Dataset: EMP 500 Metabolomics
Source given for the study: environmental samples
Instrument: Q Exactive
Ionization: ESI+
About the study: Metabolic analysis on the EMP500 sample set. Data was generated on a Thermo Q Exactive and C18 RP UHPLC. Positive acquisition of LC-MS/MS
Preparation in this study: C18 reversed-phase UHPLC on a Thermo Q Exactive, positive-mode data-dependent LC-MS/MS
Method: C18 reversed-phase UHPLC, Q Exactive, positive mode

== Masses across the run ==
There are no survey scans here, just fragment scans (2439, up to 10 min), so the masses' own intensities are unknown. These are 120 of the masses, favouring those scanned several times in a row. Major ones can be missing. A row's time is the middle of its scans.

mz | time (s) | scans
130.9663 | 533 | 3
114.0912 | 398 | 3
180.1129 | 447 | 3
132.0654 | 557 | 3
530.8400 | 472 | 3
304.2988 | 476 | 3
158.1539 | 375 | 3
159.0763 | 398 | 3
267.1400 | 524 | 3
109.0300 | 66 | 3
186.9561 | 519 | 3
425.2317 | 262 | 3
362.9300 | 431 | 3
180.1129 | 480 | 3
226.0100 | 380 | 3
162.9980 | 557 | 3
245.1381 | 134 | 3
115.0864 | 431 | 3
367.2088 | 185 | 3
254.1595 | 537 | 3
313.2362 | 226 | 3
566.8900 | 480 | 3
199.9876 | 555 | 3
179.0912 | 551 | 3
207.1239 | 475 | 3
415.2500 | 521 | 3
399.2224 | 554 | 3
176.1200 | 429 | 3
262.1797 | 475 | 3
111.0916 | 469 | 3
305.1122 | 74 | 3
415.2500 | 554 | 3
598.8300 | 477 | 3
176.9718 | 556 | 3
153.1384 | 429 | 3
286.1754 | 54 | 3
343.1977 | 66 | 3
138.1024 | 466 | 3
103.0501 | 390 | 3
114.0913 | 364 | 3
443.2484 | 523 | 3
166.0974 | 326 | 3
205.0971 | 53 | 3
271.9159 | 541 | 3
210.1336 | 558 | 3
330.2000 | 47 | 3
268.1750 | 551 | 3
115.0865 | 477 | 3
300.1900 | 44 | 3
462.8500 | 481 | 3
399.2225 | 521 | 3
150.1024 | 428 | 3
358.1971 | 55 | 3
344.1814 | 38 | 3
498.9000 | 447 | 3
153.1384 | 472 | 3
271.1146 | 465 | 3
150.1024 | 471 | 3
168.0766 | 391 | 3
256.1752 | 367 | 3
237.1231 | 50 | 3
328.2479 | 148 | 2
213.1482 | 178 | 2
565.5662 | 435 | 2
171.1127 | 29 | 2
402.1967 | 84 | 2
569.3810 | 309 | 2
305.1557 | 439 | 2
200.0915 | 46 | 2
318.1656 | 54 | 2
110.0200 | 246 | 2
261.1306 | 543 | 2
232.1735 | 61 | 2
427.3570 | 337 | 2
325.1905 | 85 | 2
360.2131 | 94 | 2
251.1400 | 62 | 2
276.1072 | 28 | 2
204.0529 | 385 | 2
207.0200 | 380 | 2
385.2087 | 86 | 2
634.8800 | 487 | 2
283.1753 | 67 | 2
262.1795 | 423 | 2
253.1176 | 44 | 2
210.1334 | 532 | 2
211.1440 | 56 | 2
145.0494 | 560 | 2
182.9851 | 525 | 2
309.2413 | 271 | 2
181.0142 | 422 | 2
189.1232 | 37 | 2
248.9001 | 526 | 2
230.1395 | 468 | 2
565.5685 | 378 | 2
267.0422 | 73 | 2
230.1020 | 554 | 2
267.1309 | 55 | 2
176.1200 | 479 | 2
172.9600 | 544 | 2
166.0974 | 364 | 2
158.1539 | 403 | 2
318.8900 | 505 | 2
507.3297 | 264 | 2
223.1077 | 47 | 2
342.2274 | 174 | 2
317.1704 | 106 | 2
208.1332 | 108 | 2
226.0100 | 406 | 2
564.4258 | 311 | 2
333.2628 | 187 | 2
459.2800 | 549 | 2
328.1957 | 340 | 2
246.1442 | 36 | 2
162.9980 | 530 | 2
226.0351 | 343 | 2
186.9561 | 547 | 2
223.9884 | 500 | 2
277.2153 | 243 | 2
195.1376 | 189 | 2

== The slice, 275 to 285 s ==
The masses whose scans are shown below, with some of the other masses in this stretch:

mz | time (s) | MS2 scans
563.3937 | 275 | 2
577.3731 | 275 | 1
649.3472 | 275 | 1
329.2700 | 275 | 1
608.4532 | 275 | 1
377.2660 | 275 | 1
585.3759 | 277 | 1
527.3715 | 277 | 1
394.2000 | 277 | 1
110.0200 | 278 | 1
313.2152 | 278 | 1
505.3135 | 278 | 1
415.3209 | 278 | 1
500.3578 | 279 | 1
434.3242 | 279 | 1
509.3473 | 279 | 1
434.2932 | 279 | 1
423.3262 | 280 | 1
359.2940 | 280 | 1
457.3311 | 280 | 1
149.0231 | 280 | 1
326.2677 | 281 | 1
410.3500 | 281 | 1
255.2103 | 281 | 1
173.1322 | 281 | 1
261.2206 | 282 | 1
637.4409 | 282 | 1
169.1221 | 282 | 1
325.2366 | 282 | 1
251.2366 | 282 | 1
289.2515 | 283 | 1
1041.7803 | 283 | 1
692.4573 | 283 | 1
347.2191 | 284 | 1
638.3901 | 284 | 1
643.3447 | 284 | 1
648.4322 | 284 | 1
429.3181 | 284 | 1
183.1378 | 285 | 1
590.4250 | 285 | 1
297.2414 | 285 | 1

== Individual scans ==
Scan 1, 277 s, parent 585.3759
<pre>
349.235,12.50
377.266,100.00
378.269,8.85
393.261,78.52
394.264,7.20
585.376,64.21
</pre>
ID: Ion formula probably C33H54NaO7+. Confidence 0.71.
Peak assignments:
- 585.376 = C33H54NaO7+ (precursor)
- 349.235 = C19H34NaO4+

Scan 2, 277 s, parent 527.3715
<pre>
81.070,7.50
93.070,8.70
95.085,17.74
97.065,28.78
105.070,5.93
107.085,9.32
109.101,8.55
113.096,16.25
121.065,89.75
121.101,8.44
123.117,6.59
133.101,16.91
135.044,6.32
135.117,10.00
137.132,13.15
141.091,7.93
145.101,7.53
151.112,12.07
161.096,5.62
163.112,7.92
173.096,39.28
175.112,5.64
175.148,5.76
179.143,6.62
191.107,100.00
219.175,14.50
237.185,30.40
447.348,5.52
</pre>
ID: Formula candidates: C33H51O5+, score 0.76. Under C33H51O5+: fragment formulas: 447.348 C28H47O4+, 237.185 C15H25O2+, 219.175 C15H23O+, 191.107 C12H15O2+, 179.143 C12H19O+, 175.148 C13H19+, 175.112 C12H15O+, 173.096 C12H13O+, 163.112 C11H15O+, 161.096 C11H13O+, 151.112 C10H15O+, 145.101 C11H13+, 141.091 C8H13O2+, 137.132 C10H17+, 135.117 C10H15+, 135.044 C8H7O2+, 133.101 C10H13+, 123.117 C9H15+, 121.101 C9H13+, 121.065 C8H9O+, 113.096 C7H13O+, 109.101 C8H13+, 107.085 C8H11+, 105.070 C8H9+, 97.065 C6H9O+, 95.085 C7H11+, 93.070 C7H9+, 81.070 C6H9+. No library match.

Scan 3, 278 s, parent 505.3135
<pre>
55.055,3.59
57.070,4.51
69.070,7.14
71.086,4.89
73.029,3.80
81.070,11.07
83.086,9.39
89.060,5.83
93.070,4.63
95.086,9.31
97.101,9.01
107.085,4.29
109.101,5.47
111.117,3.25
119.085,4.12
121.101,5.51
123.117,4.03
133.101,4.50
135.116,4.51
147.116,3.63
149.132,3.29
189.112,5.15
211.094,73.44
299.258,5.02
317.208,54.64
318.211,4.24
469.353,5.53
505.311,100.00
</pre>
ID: Ion C27H46NaO7+, likely [M+Na]+ of C27H46O7; structure open. Confidence 0.76.
Peak assignments:
- 505.311 = C27H46NaO7+ (precursor)
- 317.208 = C18H30NaO3+
- 299.258 = C18H35O3+
- 211.094 = C9H16NaO4+
- 189.112 = C9H17O4+
- 149.132 = C11H17+
- 147.116 = C11H15+
- 135.116 = C10H15+
- 133.101 = C10H13+
- 123.117 = C9H15+
- 121.101 = C9H13+
- 119.085 = C9H11+
- 111.117 = C8H15+
- 109.101 = C8H13+
- 107.085 = C8H11+
- 97.101 = C7H13+
- 95.086 = C7H11+
- 93.070 = C7H9+
- 83.086 = C6H11+
- 81.070 = C6H9+
- 73.029 = C3H5O2+
- 71.086 = C5H11+
- 69.070 = C5H9+
- 57.070 = C4H9+
- 55.055 = C4H7+

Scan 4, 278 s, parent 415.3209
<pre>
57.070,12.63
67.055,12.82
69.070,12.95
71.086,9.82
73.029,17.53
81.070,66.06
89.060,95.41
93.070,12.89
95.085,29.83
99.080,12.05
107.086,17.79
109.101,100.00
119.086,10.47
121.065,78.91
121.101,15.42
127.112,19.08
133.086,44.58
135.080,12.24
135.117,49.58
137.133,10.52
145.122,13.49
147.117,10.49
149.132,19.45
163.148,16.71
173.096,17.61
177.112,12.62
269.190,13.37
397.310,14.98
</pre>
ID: Ion C27H43O3+, likely [M+H]+ of C27H42O3; structure open. Confidence 0.90. Class: Steroids and steroid derivatives.
Peak assignments:
- 397.310 = C27H41O2+ (loss of H2O)
- 269.190 = C19H25O+
- 173.096 = C12H13O+
- 163.148 = C12H19+
- 149.132 = C11H17+
- 147.117 = C11H15+
- 145.122 = C8H17O2+
- 137.133 = C10H17+
- 135.117 = C10H15+
- 135.080 = C9H11O+
- 127.112 = C8H15O+
- 121.101 = C9H13+
- 121.065 = C8H9O+
- 119.086 = C9H11+
- 109.101 = C8H13+
- 107.086 = C8H11+
- 99.080 = C6H11O+
- 95.085 = C7H11+
- 93.070 = C7H9+
- 81.070 = C6H9+
- 73.029 = C3H5O2+
- 71.086 = C5H11+
- 69.070 = C5H9+
- 67.055 = C5H7+
- 57.070 = C4H9+

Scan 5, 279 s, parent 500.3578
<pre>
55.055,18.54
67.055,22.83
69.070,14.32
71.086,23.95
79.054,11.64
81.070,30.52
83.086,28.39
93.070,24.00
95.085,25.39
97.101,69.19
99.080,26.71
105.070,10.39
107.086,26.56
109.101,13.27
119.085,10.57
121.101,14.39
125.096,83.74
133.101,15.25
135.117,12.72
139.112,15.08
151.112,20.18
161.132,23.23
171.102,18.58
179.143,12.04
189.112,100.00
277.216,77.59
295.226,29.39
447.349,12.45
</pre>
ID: Appears at about the same time as scan 3, and together they fit one molecule, C27H46O7, as [M+Na]+ there and [M+NH4]+ here. The ion is then C27H50NO7+.
Peak assignments:
- 295.226 = C18H31O3+
- 277.216 = C18H29O2+
- 189.112 = C9H17O4+
- 179.143 = C12H19O+
- 171.102 = C9H15O3+
- 161.132 = C12H17+
- 151.112 = C10H15O+
- 139.112 = C9H15O+
- 135.117 = C10H15+
- 133.101 = C10H13+
- 125.096 = C8H13O+
- 121.101 = C9H13+
- 119.085 = C9H11+
- 109.101 = C8H13+
- 107.086 = C8H11+
- 105.070 = C8H9+
- 99.080 = C6H11O+
- 97.101 = C7H13+
- 95.085 = C7H11+
- 93.070 = C7H9+
- 83.086 = C6H11+
- 81.070 = C6H9+
- 79.054 = C6H7+
- 71.086 = C5H11+
- 69.070 = C5H9+
- 67.055 = C5H7+
- 55.055 = C4H7+

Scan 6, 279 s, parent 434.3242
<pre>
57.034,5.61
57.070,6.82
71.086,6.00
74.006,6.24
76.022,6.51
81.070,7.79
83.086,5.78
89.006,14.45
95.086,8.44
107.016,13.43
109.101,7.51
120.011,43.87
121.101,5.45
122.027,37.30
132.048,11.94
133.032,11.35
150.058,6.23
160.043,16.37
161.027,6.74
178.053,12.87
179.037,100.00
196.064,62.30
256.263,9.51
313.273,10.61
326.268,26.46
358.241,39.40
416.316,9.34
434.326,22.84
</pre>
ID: Ion formula probably C24H45NNaO4+. This scan alone may not settle the call. Some main peaks are unassigned, so the spectrum may be mixed.

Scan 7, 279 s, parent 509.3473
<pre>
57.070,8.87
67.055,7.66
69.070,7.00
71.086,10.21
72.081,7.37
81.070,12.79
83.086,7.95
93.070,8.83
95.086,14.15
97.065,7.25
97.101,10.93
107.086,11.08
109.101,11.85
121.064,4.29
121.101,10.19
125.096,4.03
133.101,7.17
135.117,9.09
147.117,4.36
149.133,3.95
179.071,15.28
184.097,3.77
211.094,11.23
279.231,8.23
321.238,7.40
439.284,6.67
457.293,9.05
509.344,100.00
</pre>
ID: Ion C27H50NaO7+, likely [M+Na]+ of C27H50O7; structure open. This ion alone may not settle the call. Confidence 0.74.
Peak assignments:
- 509.344 = C27H50NaO7+ (precursor)
- 279.231 = C18H31O2+
- 211.094 = C9H16NaO4+
- 179.071 = C10H11O3+
- 149.133 = C11H17+
- 147.117 = C11H15+
- 135.117 = C10H15+
- 133.101 = C10H13+
- 125.096 = C8H13O+
- 121.101 = C9H13+
- 121.064 = C8H9O+
- 109.101 = C8H13+
- 107.086 = C8H11+
- 97.101 = C7H13+
- 97.065 = C6H9O+
- 95.086 = C7H11+
- 93.070 = C7H9+
- 83.086 = C6H11+
- 81.070 = C6H9+
- 71.086 = C5H11+
- 69.070 = C5H9+
- 67.055 = C5H7+
- 57.070 = C4H9+

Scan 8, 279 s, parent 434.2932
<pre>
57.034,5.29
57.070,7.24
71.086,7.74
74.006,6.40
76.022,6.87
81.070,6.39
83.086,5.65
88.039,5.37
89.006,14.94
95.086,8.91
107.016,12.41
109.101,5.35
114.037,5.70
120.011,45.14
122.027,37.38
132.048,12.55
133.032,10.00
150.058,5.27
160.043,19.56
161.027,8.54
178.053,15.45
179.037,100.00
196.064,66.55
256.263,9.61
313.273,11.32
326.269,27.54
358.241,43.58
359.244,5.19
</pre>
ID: Tentatively CCCCCCCCCCCCCCCC(=O)NC(CSCC(O)CO)C(=O)O or a related isomer (C22H43NO5S, [M+H]+). Confidence 0.51. Class: Carboxylic acids and derivatives.
Peak assignments:
- 358.241 = C19H36NO3S+ (loss of C3H8O2)
- 326.269 = C19H36NO3+
- 313.273 = C19H37O3+
- 256.263 = C16H34NO+
- 196.064 = C6H14NO4S+
- 179.037 = C6H11O4S+
- 178.053 = C6H12NO3S+
- 161.027 = C6H9O3S+
- 160.043 = C6H10NO2S+
- 150.058 = C5H12NO2S+
- 133.032 = C5H9O2S+
- 132.048 = C5H10NOS+
- 122.027 = C3H8NO2S+
- 120.011 = C3H6NO2S+
- 114.037 = C5H8NS+
- 109.101 = C8H13+
- 107.016 = C3H7O2S+
- 95.086 = C7H11+
- 89.006 = C3H5OS+
- 88.039 = C3H6NO2+
- 83.086 = C6H11+
- 81.070 = C6H9+
- 76.022 = C2H6NS+
- 74.006 = C2H4NS+
- 71.086 = C5H11+
- 57.070 = C4H9+
- 57.034 = C3H5O+

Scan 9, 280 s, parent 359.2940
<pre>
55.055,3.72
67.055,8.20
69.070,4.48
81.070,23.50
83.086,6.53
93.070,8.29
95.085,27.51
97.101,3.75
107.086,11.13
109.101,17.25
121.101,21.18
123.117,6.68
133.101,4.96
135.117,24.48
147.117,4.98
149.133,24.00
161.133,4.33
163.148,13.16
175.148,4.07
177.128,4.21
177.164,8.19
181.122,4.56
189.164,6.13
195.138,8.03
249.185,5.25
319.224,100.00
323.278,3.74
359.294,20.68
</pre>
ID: Ion formula C24H39O2+; adduct and structure open. Confidence 1.00. Class: Steroids and steroid derivatives.
Peak assignments:
- 359.294 = C24H39O2+ (precursor)
- 249.185 = C16H25O2+
- 195.138 = C12H19O2+
- 189.164 = C14H21+
- 181.122 = C11H17O2+
- 177.164 = C13H21+
- 177.128 = C12H17O+
- 175.148 = C13H19+
- 163.148 = C12H19+
- 161.133 = C12H17+
- 149.133 = C11H17+
- 147.117 = C11H15+
- 135.117 = C10H15+
- 133.101 = C10H13+
- 123.117 = C9H15+
- 121.101 = C9H13+
- 109.101 = C8H13+
- 107.086 = C8H11+
- 95.085 = C7H11+
- 93.070 = C7H9+
- 83.086 = C6H11+
- 81.070 = C6H9+
- 69.070 = C5H9+
- 67.055 = C5H7+
Candidates, with the chance of each:
- Lithocholic acid, CC(CCC(=O)O)C1CCC2C3CCC4CC(O)CCC4(C)C3CCC12C as [M+H-H2O]+ (0.11)
- CC(CCC(=O)O)C1CCC2C3CCC4CCCC(O)C4(C)C3CCC12C as [M+H-H2O]+ (0.10)
- CC(CCC(=O)O)C1CCC2C3CCC4(O)CCCCC4(C)C3CCC12C as [M+H-H2O]+ (0.07)
- CC(CCC(=O)O)C1CCC2C3CCC4CC(O)CCC4C3CCCC12C as [M+H-H2O]+ (0.07)
- 5beta-Chol-2-en-24-oic Acid, CC(CCC(=O)O)C1CCC2C3CCC4CC=CCC4(C)C3CCC12C as [M+H]+ (0.07)
- other (0.58)

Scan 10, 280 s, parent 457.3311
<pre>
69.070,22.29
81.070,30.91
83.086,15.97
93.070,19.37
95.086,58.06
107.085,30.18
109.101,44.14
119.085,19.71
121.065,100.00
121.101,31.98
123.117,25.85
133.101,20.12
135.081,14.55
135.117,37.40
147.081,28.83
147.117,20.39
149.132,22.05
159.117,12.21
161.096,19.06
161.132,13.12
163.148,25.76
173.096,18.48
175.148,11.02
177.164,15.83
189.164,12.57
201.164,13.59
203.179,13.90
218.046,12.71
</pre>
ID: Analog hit: Ergosterol peroxide | CC(C)C(C)C=CC(C)C1CCC2C1(C)CCC1C23C=CC2(CC(O)CCC12C)OO3 | [M+H]+ | delta +27.9949 | +CO. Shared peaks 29, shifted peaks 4. So [M+H]+ of C29H44O4. The link is tentative.
Peak assignments:
- 177.164 = C13H21+
- 175.148 = C13H19+
- 173.096 = C12H13O+
- 163.148 = C12H19+
- 161.132 = C12H17+
- 161.096 = C11H13O+
- 159.117 = C12H15+
- 149.132 = C11H17+
- 147.117 = C11H15+
- 147.081 = C10H11O+
- 135.117 = C10H15+
- 135.081 = C9H11O+
- 133.101 = C10H13+
- 123.117 = C9H15+
- 121.101 = C9H13+
- 121.065 = C8H9O+
- 119.085 = C9H11+
- 109.101 = C8H13+
- 107.085 = C8H11+
- 95.086 = C7H11+
- 93.070 = C7H9+
- 83.086 = C6H11+
- 81.070 = C6H9+
- 69.070 = C5H9+

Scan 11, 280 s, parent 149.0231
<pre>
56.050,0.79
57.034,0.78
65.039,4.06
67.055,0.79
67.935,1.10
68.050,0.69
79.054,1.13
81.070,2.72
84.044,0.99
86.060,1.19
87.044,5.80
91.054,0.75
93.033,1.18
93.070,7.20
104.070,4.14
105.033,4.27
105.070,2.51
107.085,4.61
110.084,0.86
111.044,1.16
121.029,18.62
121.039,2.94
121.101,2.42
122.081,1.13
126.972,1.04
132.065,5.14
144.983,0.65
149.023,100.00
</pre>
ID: Ion formula probably C8H5O3+.

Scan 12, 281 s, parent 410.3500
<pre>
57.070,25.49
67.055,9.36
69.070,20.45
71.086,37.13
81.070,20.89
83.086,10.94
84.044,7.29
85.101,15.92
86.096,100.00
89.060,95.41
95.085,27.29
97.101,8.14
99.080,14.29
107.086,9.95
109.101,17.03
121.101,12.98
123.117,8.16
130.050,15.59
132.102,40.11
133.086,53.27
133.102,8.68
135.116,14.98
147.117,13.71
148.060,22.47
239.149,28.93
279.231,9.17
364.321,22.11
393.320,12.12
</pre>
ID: Small ions: 147.117 C11H15+, 135.116 C10H15+, 133.102 C10H13+, 130.050 C5H8NO3+, 123.117 C9H15+, 121.101 C9H13+, 109.101 C8H13+, 107.086 C8H11+, 97.101 C7H13+, 95.085 C7H11+, 89.060 C4H9O2+, 86.096 C5H12N+, 85.101 C6H13+, 84.044 C4H6NO+, 83.086 C6H11+, 81.070 C6H9+, 71.086 C5H11+, 69.070 C5H9+, 67.055 C5H7+, 57.070 C4H9+. No formula scored well. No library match.

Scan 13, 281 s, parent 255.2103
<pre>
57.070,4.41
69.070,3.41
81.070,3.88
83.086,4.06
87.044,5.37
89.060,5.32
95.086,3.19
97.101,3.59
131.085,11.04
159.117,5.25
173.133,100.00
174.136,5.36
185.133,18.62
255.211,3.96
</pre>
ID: Ion formula C19H27+; adduct and structure open. Confidence 1.00.
Peak assignments:
- 255.211 = C19H27+ (precursor)
- 185.133 = C14H17+ (loss of C5H10)
- 173.133 = C13H17+ (loss of C6H10)
- 159.117 = C12H15+ (loss of C7H12)
- 131.085 = C10H11+
- 83.086 = C6H11+
- 57.070 = C4H9+
Candidates, with the chance of each:
- 18-Norabieta-8,11,13-trien-4-ol, CC(C)c1ccc2c(c1)CCC1C(C)(O)CCCC21C as [M+H-H2O]+ (0.38)
- C=C1CCCC2(C)c3ccc(C(C)C)cc3CCC12 as [M+H]+ (0.17)
- CC1=CCC2(C)c3ccc(C(C)C)cc3CCC2C1 as [M+H]+ (0.04)
- other (0.41)

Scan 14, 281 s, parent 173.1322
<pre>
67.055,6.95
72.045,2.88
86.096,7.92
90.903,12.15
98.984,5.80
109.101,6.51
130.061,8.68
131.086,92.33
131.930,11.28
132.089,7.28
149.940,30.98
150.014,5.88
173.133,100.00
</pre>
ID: Ion formula C13H17+; adduct and structure open. Confidence 0.91.
Peak assignments:
- 173.133 = C13H17+ (precursor)
- 131.086 = C10H11+ (loss of C3H6)
- 109.101 = C8H13+ (loss of C5H4)
- 67.055 = C5H7+

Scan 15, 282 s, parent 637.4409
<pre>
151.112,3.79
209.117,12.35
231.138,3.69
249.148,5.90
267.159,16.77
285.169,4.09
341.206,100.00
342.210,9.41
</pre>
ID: Ion formula probably C35H61N2O8+. Confidence 0.81.
Peak assignments:
- 341.206 = C17H29N2O5+
- 285.169 = C15H25O5+
- 267.159 = C15H23O4+
- 249.148 = C15H21O3+
- 209.117 = C12H17O3+

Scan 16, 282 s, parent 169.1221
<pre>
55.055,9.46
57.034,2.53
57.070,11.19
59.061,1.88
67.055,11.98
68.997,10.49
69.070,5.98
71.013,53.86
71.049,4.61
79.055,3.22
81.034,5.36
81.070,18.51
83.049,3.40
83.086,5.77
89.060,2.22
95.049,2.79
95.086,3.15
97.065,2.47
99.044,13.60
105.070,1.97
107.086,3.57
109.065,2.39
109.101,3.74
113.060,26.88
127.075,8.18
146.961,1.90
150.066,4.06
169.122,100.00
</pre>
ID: Ion formula C10H17O2+; adduct and structure open. Confidence 1.00.
Peak assignments:
- 169.122 = C10H17O2+ (precursor)
- 127.075 = C7H11O2+ (loss of C3H6)
- 113.060 = C6H9O2+ (loss of C4H8)
- 109.101 = C8H13+ (loss of C2H4O2)
- 109.065 = C7H9O+ (loss of C3H8O)
- 107.086 = C8H11+ (loss of C2H6O2)
- 99.044 = C5H7O2+ (loss of C5H10)
- 97.065 = C6H9O+ (loss of C4H8O)
- 95.086 = C7H11+ (loss of C3H6O2)
- 95.049 = C6H7O+ (loss of C4H10O)
- 83.086 = C6H11+ (loss of C4H6O2)
- 83.049 = C5H7O+ (loss of C5H10O)
- 81.070 = C6H9+ (loss of C4H8O2)
- 81.034 = C5H5O+ (loss of C5H12O)
- 79.055 = C6H7+ (loss of C4H10O2)
- 71.049 = C4H7O+ (loss of C6H10O)
- 71.013 = C3H3O2+ (loss of C7H14)
- 69.070 = C5H9+
- 68.997 = C3HO2+
- 67.055 = C5H7+
- 57.070 = C4H9+
- 57.034 = C3H5O+
- 55.055 = C4H7+

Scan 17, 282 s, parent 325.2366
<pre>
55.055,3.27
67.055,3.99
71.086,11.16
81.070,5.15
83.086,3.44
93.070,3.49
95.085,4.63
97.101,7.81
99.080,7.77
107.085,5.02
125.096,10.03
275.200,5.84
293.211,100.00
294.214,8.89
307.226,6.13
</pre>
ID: Tentatively the lipid FA 18:3;O2 methyl ester (C19H32O4, [M+H]+). Confidence 0.66.
Peak assignments:
- 307.226 = C19H31O3+ (loss of H2O)
- 293.211 = C18H29O3+ (loss of CH4O)
- 275.200 = C18H27O2+
- 125.096 = C8H13O+
- 107.085 = C8H11+
- 99.080 = C6H11O+
- 97.101 = C7H13+
- 95.085 = C7H11+
- 81.070 = C6H9+
- 71.086 = C5H11+

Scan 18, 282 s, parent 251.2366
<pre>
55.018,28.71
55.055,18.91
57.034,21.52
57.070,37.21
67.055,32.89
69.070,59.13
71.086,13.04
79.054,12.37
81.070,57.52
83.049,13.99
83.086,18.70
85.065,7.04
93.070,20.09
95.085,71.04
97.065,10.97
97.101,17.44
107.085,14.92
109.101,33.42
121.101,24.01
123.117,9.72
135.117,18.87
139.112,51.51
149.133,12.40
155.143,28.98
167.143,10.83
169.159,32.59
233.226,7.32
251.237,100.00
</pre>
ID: Ion formula C17H31O+; adduct and structure open. Confidence 1.00.
Peak assignments:
- 251.237 = C17H31O+ (precursor)
- 233.226 = C17H29+ (loss of H2O)
- 169.159 = C11H21O+ (loss of C6H10)
- 167.143 = C11H19O+ (loss of C6H12)
- 155.143 = C10H19O+ (loss of C7H12)
- 149.133 = C11H17+
- 139.112 = C9H15O+
- 135.117 = C10H15+
- 123.117 = C9H15+
- 121.101 = C9H13+
- 109.101 = C8H13+
- 107.085 = C8H11+
- 97.101 = C7H13+
- 97.065 = C6H9O+
- 95.085 = C7H11+
- 93.070 = C7H9+
- 85.065 = C5H9O+
- 83.086 = C6H11+
- 83.049 = C5H7O+
- 81.070 = C6H9+
- 79.054 = C6H7+
- 71.086 = C5H11+
- 69.070 = C5H9+
- 67.055 = C5H7+
- 57.070 = C4H9+
- 57.034 = C3H5O+
- 55.055 = C4H7+
- 55.018 = C3H3O+

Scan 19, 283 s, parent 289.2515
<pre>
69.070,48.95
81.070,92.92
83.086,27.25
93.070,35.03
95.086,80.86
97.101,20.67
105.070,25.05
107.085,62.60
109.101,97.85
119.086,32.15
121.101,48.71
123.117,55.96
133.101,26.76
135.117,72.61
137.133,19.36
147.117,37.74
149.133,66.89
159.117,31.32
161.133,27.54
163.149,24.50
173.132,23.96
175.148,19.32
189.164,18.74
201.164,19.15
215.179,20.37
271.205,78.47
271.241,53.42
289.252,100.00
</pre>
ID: Ion formula C20H33O+; adduct and structure open. Confidence 1.00.
Peak assignments:
- 289.252 = C20H33O+ (precursor)
- 271.241 = C20H31+ (loss of H2O)
- 215.179 = C16H23+ (loss of C4H10O)
- 201.164 = C15H21+ (loss of C5H12O)
- 189.164 = C14H21+
- 175.148 = C13H19+
- 173.132 = C13H17+
- 163.149 = C12H19+
- 161.133 = C12H17+
- 159.117 = C12H15+
- 149.133 = C11H17+
- 147.117 = C11H15+
- 137.133 = C10H17+
- 135.117 = C10H15+
- 133.101 = C10H13+
- 123.117 = C9H15+
- 121.101 = C9H13+
- 119.086 = C9H11+
- 109.101 = C8H13+
- 107.085 = C8H11+
- 105.070 = C8H9+
- 97.101 = C7H13+
- 95.086 = C7H11+
- 93.070 = C7H9+
- 83.086 = C6H11+
- 81.070 = C6H9+
- 69.070 = C5H9+

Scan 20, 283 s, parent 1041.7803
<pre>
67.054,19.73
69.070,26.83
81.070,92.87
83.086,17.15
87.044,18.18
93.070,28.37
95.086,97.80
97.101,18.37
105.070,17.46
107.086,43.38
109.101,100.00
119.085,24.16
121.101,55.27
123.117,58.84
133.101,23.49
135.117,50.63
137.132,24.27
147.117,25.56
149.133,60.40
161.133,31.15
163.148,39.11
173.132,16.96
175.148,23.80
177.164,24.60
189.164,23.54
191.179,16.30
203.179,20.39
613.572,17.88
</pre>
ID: Small ions: 173.132 C13H17+, 163.148 C12H19+, 161.133 C12H17+, 149.133 C11H17+, 147.117 C11H15+, 137.132 C10H17+, 135.117 C10H15+, 133.101 C10H13+, 123.117 C9H15+, 121.101 C9H13+, 119.085 C9H11+, 109.101 C8H13+, 107.086 C8H11+, 105.070 C8H9+, 97.101 C7H13+, 95.086 C7H11+, 93.070 C7H9+, 87.044 C4H7O2+, 83.086 C6H11+, 81.070 C6H9+, 69.070 C5H9+, 67.054 C5H7+. No formula scored well. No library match.

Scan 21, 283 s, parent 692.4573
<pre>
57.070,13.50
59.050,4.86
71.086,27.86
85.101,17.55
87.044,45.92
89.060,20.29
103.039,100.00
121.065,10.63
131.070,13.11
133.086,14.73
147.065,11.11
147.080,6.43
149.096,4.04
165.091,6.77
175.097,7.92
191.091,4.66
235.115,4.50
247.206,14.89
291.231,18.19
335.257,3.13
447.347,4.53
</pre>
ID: Tentatively CCCCCCCCCc1ccc(OCCOCCOCCOCCOCCOCCOCCOCCOCCOCC(=O)O)cc1 or a related isomer (C35H62O12, [M+NH4]+). Confidence 0.53.
Peak assignments:
- 291.231 = C19H31O2+
- 247.206 = C17H27O+
- 191.091 = C8H15O5+
- 175.097 = C8H15O4+
- 165.091 = C10H13O2+
- 149.096 = C10H13O+
- 147.080 = C10H11O+
- 147.065 = C6H11O4+
- 133.086 = C6H13O3+
- 131.070 = C6H11O3+
- 121.065 = C8H9O+
- 103.039 = C4H7O3+
- 89.060 = C4H9O2+
- 87.044 = C4H7O2+
- 85.101 = C6H13+
- 71.086 = C5H11+
- 59.050 = C3H7O+
- 57.070 = C4H9+
Candidates for C35H62O12 [M+NH4]+, with the chance of each:
- CCCCCCCCCc1ccc(OCCOCCOCCOCCOCCOCCOCCOCCOCCOCC(=O)O)cc1 (0.42)
- CCC(C)CCC(CC)c1ccc(OCCOCCOCCOCCOCCOCCOCCOCCOCCOCC(=O)O)cc1 (0.06)
- other (0.52)

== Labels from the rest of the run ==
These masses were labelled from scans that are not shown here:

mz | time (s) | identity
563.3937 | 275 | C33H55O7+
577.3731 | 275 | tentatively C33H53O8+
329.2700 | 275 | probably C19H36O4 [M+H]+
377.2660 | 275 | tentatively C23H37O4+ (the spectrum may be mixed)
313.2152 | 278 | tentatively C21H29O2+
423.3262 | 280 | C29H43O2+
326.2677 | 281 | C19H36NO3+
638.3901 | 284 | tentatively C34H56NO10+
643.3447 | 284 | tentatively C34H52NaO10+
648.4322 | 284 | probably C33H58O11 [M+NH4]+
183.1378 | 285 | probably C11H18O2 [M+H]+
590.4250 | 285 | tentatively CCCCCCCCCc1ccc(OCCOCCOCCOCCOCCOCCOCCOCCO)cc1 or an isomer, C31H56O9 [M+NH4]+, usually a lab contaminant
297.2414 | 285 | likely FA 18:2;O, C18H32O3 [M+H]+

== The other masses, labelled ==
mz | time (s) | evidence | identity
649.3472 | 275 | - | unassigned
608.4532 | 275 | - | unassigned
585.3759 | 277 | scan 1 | tentatively C33H54NaO7+
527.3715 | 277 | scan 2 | unassigned
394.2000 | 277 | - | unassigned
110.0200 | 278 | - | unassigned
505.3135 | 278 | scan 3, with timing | probably [M+Na]+ of the molecule that gives 500.3578 (C27H46O7)
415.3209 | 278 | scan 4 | probably C27H42O3 [M+H]+
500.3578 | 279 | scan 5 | probably C27H46O7 [M+NH4]+
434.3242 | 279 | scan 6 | tentatively C24H45NNaO4+ (the spectrum may be mixed)
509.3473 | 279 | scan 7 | probably C27H50O7 [M+Na]+
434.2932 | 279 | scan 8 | tentatively CCCCCCCCCCCCCCCC(=O)NC(CSCC(O)CO)C(=O)O or an isomer, C22H43NO5S [M+H]+
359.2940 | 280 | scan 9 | C24H39O2+
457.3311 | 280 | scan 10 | probably C29H44O4 [M+H]+
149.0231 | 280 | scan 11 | tentatively C8H5O3+
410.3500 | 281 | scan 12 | unassigned
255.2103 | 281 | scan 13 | C19H27+
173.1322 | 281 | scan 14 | C13H17+
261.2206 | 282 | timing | probably [M+H-2H2O]+ of the molecule that gives 297.2414 (likely FA 18:2;O)
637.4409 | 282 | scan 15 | tentatively C35H61N2O8+
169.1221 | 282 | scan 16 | C10H17O2+
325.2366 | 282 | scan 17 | tentatively FA 18:3;O2 methyl ester, C19H32O4 [M+H]+
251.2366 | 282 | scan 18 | C17H31O+
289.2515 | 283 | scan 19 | C20H33O+
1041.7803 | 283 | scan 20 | unassigned
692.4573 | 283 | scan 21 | tentatively CCCCCCCCCc1ccc(OCCOCCOCCOCCOCCOCCOCCOCCOCCOCC(=O)O)cc1 or an isomer, C35H62O12 [M+NH4]+, usually a lab contaminant
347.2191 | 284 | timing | probably [M+Na]+ of the molecule that gives 325.2366 (tentatively FA 18:3;O2 methyl ester)
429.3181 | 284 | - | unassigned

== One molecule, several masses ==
- At 279 s, 2 masses probably come from one molecule, C27H46O7: 500.3578 [M+NH4]+ and 505.3135 [M+Na]+.
- At 282 s, 2 masses probably come from one molecule, tentatively FA 18:3;O2 methyl ester (C19H32O4): 325.2366 [M+H]+ and 347.2191 [M+Na]+.
- At 285 s, 2 masses probably come from one molecule, likely FA 18:2;O (C18H32O3): 297.2414 [M+H]+ and 261.2206 [M+H-2H2O]+.